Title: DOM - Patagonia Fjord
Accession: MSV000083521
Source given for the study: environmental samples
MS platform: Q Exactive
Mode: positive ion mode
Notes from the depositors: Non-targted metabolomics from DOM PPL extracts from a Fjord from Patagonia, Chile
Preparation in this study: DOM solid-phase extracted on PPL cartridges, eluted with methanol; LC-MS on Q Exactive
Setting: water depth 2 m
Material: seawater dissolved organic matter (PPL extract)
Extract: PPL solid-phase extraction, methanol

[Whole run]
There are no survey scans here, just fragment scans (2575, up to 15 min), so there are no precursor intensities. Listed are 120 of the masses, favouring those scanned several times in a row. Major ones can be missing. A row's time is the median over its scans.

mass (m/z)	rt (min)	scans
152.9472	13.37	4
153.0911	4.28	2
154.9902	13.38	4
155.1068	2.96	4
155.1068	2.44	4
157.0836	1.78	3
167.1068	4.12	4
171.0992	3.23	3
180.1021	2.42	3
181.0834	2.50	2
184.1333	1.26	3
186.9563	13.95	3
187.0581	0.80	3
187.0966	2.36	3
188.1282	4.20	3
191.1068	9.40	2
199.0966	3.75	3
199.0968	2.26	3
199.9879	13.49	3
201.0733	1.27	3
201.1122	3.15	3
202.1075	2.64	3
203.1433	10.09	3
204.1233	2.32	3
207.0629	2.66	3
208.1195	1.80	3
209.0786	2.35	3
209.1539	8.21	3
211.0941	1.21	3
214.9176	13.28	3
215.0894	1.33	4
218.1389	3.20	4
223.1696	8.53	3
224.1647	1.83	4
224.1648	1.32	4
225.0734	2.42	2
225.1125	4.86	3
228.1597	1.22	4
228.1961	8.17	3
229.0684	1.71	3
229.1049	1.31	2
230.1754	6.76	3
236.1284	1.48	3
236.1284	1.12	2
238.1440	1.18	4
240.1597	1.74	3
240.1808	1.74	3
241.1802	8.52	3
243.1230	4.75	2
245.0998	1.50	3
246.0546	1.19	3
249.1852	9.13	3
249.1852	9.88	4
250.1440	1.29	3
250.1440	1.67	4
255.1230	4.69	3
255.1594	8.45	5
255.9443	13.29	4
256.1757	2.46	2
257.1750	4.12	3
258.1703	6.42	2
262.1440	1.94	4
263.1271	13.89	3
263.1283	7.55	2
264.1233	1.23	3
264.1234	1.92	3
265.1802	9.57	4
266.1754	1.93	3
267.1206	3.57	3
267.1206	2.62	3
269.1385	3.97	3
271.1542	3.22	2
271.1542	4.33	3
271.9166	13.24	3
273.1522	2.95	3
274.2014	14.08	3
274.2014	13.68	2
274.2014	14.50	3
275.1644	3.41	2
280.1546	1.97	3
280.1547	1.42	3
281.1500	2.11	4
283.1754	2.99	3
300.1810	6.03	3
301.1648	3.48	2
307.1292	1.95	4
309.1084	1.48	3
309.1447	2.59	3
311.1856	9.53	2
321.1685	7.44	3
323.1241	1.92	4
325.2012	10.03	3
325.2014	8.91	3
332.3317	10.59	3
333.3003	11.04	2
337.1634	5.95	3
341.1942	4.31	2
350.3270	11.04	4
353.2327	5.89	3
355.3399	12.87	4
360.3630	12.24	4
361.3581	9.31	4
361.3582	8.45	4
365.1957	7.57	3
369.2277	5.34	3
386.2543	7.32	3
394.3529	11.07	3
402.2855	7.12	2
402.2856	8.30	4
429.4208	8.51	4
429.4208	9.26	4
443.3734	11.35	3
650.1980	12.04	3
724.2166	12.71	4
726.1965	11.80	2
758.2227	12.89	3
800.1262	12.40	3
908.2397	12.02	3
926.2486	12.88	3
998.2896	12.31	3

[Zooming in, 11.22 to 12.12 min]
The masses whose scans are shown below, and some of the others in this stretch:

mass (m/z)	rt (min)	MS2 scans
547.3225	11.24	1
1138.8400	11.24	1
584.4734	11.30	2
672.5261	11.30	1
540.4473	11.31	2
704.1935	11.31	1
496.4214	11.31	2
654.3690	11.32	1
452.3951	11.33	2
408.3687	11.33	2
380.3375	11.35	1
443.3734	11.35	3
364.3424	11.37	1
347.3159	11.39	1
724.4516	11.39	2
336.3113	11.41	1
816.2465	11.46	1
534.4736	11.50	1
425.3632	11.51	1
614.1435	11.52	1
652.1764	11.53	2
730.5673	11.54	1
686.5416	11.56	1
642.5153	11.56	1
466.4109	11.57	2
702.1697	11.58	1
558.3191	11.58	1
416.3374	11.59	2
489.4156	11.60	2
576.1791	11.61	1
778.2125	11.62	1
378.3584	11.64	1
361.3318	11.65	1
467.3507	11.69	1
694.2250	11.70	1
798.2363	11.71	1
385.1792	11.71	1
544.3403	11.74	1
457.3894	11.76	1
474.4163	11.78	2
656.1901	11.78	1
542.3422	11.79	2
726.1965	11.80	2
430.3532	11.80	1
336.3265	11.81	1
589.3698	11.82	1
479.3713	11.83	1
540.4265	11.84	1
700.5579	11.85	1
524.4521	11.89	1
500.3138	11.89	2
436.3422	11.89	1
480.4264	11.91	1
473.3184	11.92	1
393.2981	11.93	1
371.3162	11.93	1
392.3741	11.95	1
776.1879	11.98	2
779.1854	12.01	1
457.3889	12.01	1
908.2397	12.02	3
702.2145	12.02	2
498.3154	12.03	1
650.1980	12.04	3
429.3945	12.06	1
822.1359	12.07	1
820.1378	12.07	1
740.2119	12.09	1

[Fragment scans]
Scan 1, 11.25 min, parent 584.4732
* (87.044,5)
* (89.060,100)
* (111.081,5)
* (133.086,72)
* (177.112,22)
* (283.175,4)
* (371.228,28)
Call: [M+NH4]+ of C30H62O9; a weak lead is CCCCCCCCCCCCCCOCCOCCOCCOCCOCCOCCOCCOCCO or something close to it. Class: Organooxygen compounds.
Assigned peaks:
- 371.228 = C16H35O9+
- 283.175 = C12H27O7+
- 177.112 = C8H17O4+
- 111.081 = C7H11O+
- 89.060 = C4H9O2+
- 87.044 = C4H7O2+

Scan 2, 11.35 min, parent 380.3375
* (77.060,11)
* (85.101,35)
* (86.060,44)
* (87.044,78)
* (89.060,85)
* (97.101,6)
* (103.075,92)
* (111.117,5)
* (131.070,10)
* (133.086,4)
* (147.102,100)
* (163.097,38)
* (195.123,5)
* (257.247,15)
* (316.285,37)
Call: Composition C20H46NO5+; not identified further. Class: Organooxygen compounds.
Assigned peaks:
- 316.285 = C18H38NO3+
- 195.123 = C8H19O5+
- 163.097 = C7H15O4+
- 147.102 = C7H15O3+
- 131.070 = C6H11O3+
- 111.117 = C8H15+
- 103.075 = C5H11O2+
- 97.101 = C7H13+
- 87.044 = C4H7O2+
- 85.101 = C6H13+
- 77.060 = C3H9O2+

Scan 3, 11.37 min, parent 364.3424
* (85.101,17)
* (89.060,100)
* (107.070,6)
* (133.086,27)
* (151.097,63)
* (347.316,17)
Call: [M+NH4]+ of C20H42O4; a weak lead is 2-[2-(2-tetradecoxyethoxy)ethoxy]ethanol, CCCCCCCCCCCCCCOCCOCCOCCO or something close to it. Class: Organooxygen compounds.
Assigned peaks:
- 347.316 = C20H43O4+
- 151.097 = C6H15O4+
- 107.070 = C4H11O3+
- 85.101 = C6H13+

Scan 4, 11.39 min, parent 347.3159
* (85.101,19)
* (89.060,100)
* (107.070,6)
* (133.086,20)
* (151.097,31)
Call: Appears at about the same time as scan 3, and the two masses fit one molecule, C20H42O4, as [M+NH4]+ there and [M+H]+ here. The ion is then C20H43O4+.
Assigned peaks:
- 151.097 = C6H15O4+
- 107.070 = C4H11O3+
- 85.101 = C6H13+

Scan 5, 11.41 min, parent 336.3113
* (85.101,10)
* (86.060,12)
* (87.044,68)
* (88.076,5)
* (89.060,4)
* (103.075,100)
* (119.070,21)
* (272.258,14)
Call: Tentative composition C18H42NO4+.
Assigned peaks:
- 272.258 = C16H34NO2+
- 119.070 = C5H11O3+
- 103.075 = C5H11O2+
- 87.044 = C4H7O2+
- 85.101 = C6H13+

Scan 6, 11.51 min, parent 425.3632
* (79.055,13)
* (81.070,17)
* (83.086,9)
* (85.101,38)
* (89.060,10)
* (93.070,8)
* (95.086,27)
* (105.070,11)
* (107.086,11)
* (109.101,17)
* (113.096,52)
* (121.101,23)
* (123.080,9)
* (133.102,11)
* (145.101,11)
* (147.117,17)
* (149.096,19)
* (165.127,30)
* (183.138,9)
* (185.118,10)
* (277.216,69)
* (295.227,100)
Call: Tentative composition C26H49O4+. This spectrum alone may not be enough to confirm it.
Assigned peaks:
- 295.227 = C18H31O3+
- 185.118 = C10H17O3+
- 183.138 = C11H19O2+
- 165.127 = C11H17O+
- 147.117 = C11H15+
- 145.101 = C11H13+
- 113.096 = C7H13O+
- 109.101 = C8H13+
- 107.086 = C8H11+
- 105.070 = C8H9+
- 95.086 = C7H11+
- 93.070 = C7H9+
- 85.101 = C6H13+
- 83.086 = C6H11+
- 81.070 = C6H9+
- 79.055 = C6H7+

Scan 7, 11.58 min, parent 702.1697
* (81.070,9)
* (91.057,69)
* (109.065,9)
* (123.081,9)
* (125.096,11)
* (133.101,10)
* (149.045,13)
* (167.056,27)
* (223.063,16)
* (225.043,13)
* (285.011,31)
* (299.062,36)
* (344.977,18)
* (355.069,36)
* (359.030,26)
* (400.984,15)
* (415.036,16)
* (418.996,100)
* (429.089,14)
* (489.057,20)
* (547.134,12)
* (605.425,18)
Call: Low-mass fragments fit 167.056 C6H7N4O2+, 125.096 C8H13O+, 109.065 C7H9O+, 81.070 C6H9+.

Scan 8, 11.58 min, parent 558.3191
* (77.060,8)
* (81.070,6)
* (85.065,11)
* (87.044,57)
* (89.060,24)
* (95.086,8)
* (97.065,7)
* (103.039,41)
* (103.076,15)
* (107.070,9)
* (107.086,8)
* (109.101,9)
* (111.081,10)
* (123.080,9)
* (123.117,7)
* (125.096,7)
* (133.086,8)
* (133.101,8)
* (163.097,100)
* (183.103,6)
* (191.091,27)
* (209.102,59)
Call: Low-mass fragments fit 163.097 C7H15O4+, 125.096 C8H13O+, 123.117 C9H15+, 111.081 C7H11O+, 109.101 C8H13+, 107.086 C8H11+, 107.070 C4H11O3+, 103.076 C5H11O2+, 103.039 C4H7O3+, 97.065 C6H9O+, 95.086 C7H11+, 89.060 C4H9O2+, 87.044 C4H7O2+, 85.065 C5H9O+, 81.070 C6H9+, 77.060 C3H9O2+. Often a marker: 89.060 (polyethylene glycol unit); isomers are possible. Tentative formulas, best first: C28H49NO8P+ 0.47.

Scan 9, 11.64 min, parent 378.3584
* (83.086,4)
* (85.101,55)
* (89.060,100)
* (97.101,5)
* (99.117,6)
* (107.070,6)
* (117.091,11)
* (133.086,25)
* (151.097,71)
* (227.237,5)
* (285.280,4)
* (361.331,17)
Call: [M+NH4]+ of C21H44O4; a weak lead is 2-[2-(2-pentadecoxyethoxy)ethoxy]ethanol, CCCCCCCCCCCCCCCOCCOCCOCCO or something close to it. Class: Organooxygen compounds.
Assigned peaks:
- 361.331 = C21H45O4+
- 151.097 = C6H15O4+
- 117.091 = C6H13O2+
- 107.070 = C4H11O3+
- 99.117 = C7H15+
- 97.101 = C7H13+
- 85.101 = C6H13+
- 83.086 = C6H11+

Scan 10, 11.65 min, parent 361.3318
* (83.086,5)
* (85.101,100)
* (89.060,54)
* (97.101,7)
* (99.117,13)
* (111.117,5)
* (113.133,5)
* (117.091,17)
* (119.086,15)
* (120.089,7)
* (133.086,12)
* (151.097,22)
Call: Elutes with scan 9, and the two masses fit one molecule, C21H44O4, as [M+NH4]+ there and [M+H]+ here. The ion is then C21H45O4+.
Assigned peaks:
- 151.097 = C6H15O4+
- 119.086 = C9H11+
- 117.091 = C6H13O2+
- 113.133 = C8H17+
- 111.117 = C8H15+
- 99.117 = C7H15+
- 97.101 = C7H13+
- 85.101 = C6H13+
- 83.086 = C6H11+

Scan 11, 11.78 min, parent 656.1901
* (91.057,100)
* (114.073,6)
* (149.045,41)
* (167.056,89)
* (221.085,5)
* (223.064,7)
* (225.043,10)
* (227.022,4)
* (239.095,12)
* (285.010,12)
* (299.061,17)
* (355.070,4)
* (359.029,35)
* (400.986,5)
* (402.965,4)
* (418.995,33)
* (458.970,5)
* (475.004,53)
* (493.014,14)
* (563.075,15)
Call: Likely siloxane background ion.

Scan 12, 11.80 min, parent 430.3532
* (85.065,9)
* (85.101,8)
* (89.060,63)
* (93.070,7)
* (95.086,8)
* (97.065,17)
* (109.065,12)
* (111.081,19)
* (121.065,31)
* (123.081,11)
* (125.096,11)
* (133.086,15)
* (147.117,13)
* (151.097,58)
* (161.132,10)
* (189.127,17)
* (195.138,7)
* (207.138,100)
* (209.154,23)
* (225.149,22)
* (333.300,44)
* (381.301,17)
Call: Tentative composition C24H48NO5+.
Assigned peaks:
- 381.301 = C23H41O4+
- 333.300 = C19H41O4+
- 225.149 = C13H21O3+
- 209.154 = C13H21O2+
- 207.138 = C13H19O2+
- 195.138 = C12H19O2+
- 189.127 = C13H17O+
- 161.132 = C12H17+
- 151.097 = C6H15O4+
- 147.117 = C11H15+
- 125.096 = C8H13O+
- 121.065 = C8H9O+
- 111.081 = C7H11O+
- 109.065 = C7H9O+
- 97.065 = C6H9O+
- 95.086 = C7H11+
- 93.070 = C7H9+
- 85.101 = C6H13+
- 85.065 = C5H9O+

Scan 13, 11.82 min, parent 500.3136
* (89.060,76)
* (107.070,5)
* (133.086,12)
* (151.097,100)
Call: Low-mass fragments fit 151.097 C6H15O4+, 89.060 C4H9O2+. Often a marker: 89.060 (polyethylene glycol unit); isomers are possible. Tentative formulas, best first: C26H47NO6P+ 0.48.

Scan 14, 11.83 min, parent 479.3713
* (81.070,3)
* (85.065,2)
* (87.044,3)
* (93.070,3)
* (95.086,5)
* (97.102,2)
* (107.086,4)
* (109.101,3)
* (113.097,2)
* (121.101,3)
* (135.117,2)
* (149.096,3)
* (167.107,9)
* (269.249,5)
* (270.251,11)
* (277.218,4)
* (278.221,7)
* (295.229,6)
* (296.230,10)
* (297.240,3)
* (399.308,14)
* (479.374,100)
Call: Low-mass fragments fit 167.107 C10H15O2+, 135.117 C10H15+, 109.101 C8H13+, 107.086 C8H11+, 97.102 C7H13+, 95.086 C7H11+, 93.070 C7H9+, 87.044 C4H7O2+, 85.065 C5H9O+, 81.070 C6H9+.

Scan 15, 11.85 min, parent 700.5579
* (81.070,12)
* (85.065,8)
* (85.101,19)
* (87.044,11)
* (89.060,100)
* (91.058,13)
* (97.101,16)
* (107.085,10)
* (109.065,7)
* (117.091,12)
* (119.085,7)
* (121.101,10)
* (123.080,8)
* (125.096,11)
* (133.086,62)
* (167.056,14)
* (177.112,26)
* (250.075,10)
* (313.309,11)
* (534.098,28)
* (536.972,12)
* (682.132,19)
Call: Likely formula C36H74O11 ([M+NH4]+, ion C36H78NO11+). Class: Organooxygen compounds. This scan alone may not settle the call.
Assigned peaks:
- 177.112 = C8H17O4+
- 167.056 = C5H11O6+
- 125.096 = C8H13O+
- 119.085 = C9H11+
- 117.091 = C6H13O2+
- 109.065 = C7H9O+
- 107.085 = C8H11+
- 97.101 = C7H13+
- 89.060 = C4H9O2+
- 87.044 = C4H7O2+
- 85.101 = C6H13+
- 85.065 = C5H9O+
- 81.070 = C6H9+
Chance of each structure for C36H74O11 [M+NH4]+:
- 45% CCCCCCCCCCCCCCCCOCCOCCOCCOCCOCCOCCOCCOCCOCCOCCO
- 55% not listed

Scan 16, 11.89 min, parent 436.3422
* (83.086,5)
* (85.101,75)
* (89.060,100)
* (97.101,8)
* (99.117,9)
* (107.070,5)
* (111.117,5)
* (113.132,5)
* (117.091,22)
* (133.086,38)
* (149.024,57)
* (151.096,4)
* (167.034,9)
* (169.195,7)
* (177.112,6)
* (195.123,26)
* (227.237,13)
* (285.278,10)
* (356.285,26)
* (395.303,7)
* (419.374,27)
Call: Low-mass fragments fit 169.195 C12H25+, 117.091 C6H13O2+, 111.117 C8H15+, 99.117 C7H15+, 97.101 C7H13+, 89.060 C4H9O2+, 85.101 C6H13+. Often a marker: 89.060 (polyethylene glycol unit); isomers are possible.

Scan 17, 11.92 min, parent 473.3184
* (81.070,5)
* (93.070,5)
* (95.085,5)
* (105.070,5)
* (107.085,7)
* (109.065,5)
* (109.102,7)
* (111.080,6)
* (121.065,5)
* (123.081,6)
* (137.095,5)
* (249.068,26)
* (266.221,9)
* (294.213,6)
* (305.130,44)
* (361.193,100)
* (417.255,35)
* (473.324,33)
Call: Likely formula C29H45O3P ([M+H]+, ion C29H46O3P+). Class: Benzene and substituted derivatives.
Assigned peaks:
- 417.255 = C25H38O3P+
- 361.193 = C21H30O3P+
- 305.130 = C17H22O3P+
- 249.068 = C13H14O3P+
- 109.102 = C8H13+
- 107.085 = C8H11+
- 105.070 = C8H9+
- 95.085 = C7H11+
- 93.070 = C7H9+
- 81.070 = C6H9+
Chance of each structure for C29H45O3P [M+H]+:
- 25% CC(C)(C)c1ccc(OP(C)(=O)Oc2ccc(C(C)(C)C)cc2C(C)(C)C)c(C(C)(C)C)c1
- 14% bis(2,4-ditert-butylphenyl) methyl phosphite, COP(Oc1ccc(C(C)(C)C)cc1C(C)(C)C)Oc1ccc(C(C)(C)C)cc1C(C)(C)C
- 11% Cc1cc(C(C)(C)C)c(OP(O)Oc2ccc(C(C)(C)C)cc2C(C)(C)C)c(C(C)(C)C)c1
- 50% not listed

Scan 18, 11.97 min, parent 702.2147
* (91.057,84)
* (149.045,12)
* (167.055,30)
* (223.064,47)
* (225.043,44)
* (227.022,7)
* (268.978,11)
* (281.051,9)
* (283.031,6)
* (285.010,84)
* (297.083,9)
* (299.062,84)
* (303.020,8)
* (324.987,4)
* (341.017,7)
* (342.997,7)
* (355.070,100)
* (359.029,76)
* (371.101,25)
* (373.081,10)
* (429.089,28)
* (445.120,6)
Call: Likely siloxane background ion.

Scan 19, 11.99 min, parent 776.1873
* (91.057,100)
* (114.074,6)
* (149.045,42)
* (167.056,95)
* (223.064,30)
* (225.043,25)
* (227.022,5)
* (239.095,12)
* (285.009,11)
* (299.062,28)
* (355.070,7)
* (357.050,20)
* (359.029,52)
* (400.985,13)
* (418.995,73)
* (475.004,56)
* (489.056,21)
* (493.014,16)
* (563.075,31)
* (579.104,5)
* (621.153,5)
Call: Likely siloxane background ion.

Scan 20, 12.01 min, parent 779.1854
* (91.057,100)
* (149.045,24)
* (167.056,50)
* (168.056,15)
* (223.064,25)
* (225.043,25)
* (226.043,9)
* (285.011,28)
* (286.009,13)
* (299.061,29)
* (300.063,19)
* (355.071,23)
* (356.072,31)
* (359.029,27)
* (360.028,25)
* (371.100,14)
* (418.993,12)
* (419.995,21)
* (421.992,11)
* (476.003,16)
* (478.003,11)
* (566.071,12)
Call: Low-mass fragments fit 168.056 C10H6N3+, 149.045 C5H9O5+.

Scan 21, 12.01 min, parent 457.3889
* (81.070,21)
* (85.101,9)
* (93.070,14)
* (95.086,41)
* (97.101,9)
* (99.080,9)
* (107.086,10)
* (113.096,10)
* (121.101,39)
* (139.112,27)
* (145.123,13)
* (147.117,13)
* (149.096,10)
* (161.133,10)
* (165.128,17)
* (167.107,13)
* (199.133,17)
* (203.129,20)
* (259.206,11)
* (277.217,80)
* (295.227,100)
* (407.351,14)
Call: Low-mass fragments fit 165.128 C11H17O+, 147.117 C11H15+, 145.123 C8H17O2+, 139.112 C9H15O+, 113.096 C7H13O+, 107.086 C8H11+, 99.080 C6H11O+, 97.101 C7H13+, 95.086 C7H11+, 93.070 C7H9+, 85.101 C6H13+, 81.070 C6H9+. Tentative formulas, best first: C27H53O5+ 0.32.

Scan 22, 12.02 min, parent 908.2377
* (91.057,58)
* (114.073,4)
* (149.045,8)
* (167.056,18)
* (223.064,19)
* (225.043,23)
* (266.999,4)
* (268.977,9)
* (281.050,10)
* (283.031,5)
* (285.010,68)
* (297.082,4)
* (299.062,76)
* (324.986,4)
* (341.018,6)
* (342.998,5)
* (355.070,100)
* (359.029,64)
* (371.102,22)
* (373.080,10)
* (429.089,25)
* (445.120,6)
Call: Likely siloxane background ion.

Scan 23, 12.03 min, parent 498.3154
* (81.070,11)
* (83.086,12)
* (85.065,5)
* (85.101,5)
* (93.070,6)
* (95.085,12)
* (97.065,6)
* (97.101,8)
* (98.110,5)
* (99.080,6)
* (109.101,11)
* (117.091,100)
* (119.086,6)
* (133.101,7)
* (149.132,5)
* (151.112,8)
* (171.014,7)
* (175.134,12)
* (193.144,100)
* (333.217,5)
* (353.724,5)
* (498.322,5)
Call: Low-mass fragments fit 151.112 C10H15O+, 149.132 C11H17+, 119.086 C9H11+, 117.091 C6H13O2+, 109.101 C8H13+, 99.080 C6H11O+, 97.101 C7H13+, 97.065 C6H9O+, 95.085 C7H11+, 93.070 C7H9+, 85.101 C6H13+, 83.086 C6H11+, 81.070 C6H9+.

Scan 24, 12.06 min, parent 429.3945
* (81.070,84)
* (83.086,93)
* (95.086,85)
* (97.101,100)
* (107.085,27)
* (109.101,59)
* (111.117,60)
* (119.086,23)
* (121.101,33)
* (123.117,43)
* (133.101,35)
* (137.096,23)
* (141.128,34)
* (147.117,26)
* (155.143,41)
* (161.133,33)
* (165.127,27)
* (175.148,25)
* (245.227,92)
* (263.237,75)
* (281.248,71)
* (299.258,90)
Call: Likely formula C26H52O4 ([M+H]+, ion C26H53O4+). Class: Fatty Acyls.
Assigned peaks:
- 299.258 = C18H35O3+
- 175.148 = C13H19+
- 165.127 = C11H17O+
- 161.133 = C12H17+
- 155.143 = C10H19O+
- 147.117 = C11H15+
- 141.128 = C9H17O+
- 137.096 = C9H13O+
- 123.117 = C9H15+
- 119.086 = C9H11+
- 111.117 = C8H15+
- 109.101 = C8H13+
- 107.085 = C8H11+
- 97.101 = C7H13+
- 95.086 = C7H11+
- 83.086 = C6H11+
- 81.070 = C6H9+

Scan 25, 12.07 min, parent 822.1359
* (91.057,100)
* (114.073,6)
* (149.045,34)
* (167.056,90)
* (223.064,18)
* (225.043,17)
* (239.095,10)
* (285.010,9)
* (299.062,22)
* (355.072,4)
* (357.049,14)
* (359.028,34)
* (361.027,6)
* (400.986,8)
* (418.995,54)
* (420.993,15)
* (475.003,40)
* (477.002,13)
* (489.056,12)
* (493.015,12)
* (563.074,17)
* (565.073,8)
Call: Likely siloxane background ion.

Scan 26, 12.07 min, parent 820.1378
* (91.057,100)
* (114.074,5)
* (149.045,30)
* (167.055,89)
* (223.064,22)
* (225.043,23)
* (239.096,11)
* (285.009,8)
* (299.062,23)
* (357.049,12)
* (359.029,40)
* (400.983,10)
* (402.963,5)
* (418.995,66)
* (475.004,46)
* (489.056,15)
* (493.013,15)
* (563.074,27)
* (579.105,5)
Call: Likely siloxane background ion.

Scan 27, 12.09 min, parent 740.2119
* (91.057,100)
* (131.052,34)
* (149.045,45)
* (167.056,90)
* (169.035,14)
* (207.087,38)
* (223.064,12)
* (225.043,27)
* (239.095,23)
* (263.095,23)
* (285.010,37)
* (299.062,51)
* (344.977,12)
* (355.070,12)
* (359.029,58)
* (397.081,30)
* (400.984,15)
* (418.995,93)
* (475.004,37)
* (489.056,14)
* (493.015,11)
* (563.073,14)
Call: Likely siloxane background ion.

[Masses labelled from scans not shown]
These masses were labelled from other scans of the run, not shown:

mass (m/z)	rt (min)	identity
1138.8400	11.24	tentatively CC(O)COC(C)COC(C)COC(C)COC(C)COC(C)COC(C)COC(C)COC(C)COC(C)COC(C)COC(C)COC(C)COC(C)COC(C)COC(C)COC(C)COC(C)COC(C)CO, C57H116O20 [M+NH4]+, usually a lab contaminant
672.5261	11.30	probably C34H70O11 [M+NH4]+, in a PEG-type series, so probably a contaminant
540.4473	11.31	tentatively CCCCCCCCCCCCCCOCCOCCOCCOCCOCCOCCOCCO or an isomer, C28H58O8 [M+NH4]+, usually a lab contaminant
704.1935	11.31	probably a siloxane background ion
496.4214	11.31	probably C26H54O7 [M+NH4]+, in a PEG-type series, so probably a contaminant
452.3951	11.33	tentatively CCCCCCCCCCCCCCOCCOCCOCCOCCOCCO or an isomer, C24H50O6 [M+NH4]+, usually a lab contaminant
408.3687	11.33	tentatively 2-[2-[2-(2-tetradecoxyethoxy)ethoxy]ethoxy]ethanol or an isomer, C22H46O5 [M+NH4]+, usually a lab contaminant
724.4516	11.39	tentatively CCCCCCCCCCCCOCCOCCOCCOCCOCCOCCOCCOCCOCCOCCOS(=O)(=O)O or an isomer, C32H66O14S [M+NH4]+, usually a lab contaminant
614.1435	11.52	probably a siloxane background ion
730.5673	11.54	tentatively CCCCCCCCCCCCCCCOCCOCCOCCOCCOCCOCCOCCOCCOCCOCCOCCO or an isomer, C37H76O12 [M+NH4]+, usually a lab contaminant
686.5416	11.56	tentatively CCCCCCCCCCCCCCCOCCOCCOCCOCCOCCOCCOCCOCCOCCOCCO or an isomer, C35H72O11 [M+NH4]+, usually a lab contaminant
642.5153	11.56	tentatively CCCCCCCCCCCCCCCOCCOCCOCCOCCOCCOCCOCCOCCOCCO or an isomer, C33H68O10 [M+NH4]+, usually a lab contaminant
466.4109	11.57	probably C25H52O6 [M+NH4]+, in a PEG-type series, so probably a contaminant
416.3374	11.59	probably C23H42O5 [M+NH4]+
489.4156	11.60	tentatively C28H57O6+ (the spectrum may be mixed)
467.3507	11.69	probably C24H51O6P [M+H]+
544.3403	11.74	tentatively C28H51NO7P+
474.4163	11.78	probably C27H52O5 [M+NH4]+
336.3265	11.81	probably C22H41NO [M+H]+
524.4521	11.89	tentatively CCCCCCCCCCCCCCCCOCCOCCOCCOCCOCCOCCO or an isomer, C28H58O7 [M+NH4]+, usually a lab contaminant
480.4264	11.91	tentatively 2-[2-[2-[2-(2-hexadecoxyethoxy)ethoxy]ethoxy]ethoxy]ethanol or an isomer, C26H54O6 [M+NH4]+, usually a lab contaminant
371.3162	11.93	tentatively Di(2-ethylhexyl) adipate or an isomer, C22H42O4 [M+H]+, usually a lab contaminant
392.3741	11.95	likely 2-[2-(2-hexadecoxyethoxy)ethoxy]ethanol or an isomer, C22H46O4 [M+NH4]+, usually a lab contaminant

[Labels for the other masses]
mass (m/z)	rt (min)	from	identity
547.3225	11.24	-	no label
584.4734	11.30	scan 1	tentatively CCCCCCCCCCCCCCOCCOCCOCCOCCOCCOCCOCCOCCO or an isomer, C30H62O9 [M+NH4]+, usually a lab contaminant
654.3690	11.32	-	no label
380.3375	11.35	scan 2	C20H46NO5+, in a PEG-type series, so probably a contaminant
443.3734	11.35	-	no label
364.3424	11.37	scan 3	tentatively 2-[2-(2-tetradecoxyethoxy)ethoxy]ethanol or an isomer, C20H42O4 [M+NH4]+, usually a lab contaminant
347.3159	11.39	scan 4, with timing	probably [M+H]+ of the molecule that gives 364.3424 (tentatively 2-[2-(2-tetradecoxyethoxy)ethoxy]ethanol or an isomer), usually a lab contaminant
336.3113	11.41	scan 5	tentatively C18H42NO4+, in a PEG-type series, so probably a contaminant
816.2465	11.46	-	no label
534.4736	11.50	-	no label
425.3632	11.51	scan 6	tentatively C26H49O4+
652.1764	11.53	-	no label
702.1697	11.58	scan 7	no label
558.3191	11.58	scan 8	no label
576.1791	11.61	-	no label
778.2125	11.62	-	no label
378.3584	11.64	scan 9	tentatively 2-[2-(2-pentadecoxyethoxy)ethoxy]ethanol or an isomer, C21H44O4 [M+NH4]+, usually a lab contaminant
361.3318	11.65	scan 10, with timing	probably [M+H]+ of the molecule that gives 378.3584 (tentatively 2-[2-(2-pentadecoxyethoxy)ethoxy]ethanol or an isomer), usually a lab contaminant
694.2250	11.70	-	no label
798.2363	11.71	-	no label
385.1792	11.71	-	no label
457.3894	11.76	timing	probably [M+H]+ of the molecule that gives 474.4163 (C27H52O5)
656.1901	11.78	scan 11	probably a siloxane background ion
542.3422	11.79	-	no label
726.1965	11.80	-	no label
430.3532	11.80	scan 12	tentatively C24H48NO5+
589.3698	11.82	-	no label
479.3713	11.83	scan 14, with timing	probably [M+Na]+ of the molecule that gives 474.4163 (C27H52O5)
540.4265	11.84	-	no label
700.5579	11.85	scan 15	probably C36H74O11 [M+NH4]+
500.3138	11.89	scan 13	no label
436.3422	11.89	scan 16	no label
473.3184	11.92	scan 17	probably C29H45O3P [M+H]+
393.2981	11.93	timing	probably [M+Na]+ of the molecule that gives 371.3162 (tentatively Di(2-ethylhexyl) adipate or an isomer), usually a lab contaminant
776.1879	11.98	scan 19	probably a siloxane background ion
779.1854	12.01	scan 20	no label
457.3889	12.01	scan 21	no label
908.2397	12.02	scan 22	probably a siloxane background ion
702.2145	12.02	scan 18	probably a siloxane background ion
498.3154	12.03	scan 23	no label
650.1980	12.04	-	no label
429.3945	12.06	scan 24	probably C26H52O4 [M+H]+
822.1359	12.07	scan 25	probably a siloxane background ion
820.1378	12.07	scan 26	probably a siloxane background ion
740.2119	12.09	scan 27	probably a siloxane background ion

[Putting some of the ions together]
- At 11.37 min, 2 masses probably come from one molecule, tentatively 2-[2-(2-tetradecoxyethoxy)ethoxy]ethanol or an isomer (C20H42O4), usually a lab contaminant: 364.3424 [M+NH4]+ and 347.3159 [M+H]+.
- At 11.64 min, 2 masses probably come from one molecule, tentatively 2-[2-(2-pentadecoxyethoxy)ethoxy]ethanol or an isomer (C21H44O4), usually a lab contaminant: 378.3584 [M+NH4]+ and 361.3318 [M+H]+.
- At 11.78 min, 3 masses probably come from one molecule, C27H52O5: 474.4163 [M+NH4]+, 457.3894 [M+H]+ and 479.3713 [M+Na]+.
- At 11.93 min, 2 masses probably come from one molecule, tentatively Di(2-ethylhexyl) adipate or an isomer (C22H42O4), usually a lab contaminant: 371.3162 [M+H]+ and 393.2981 [M+Na]+.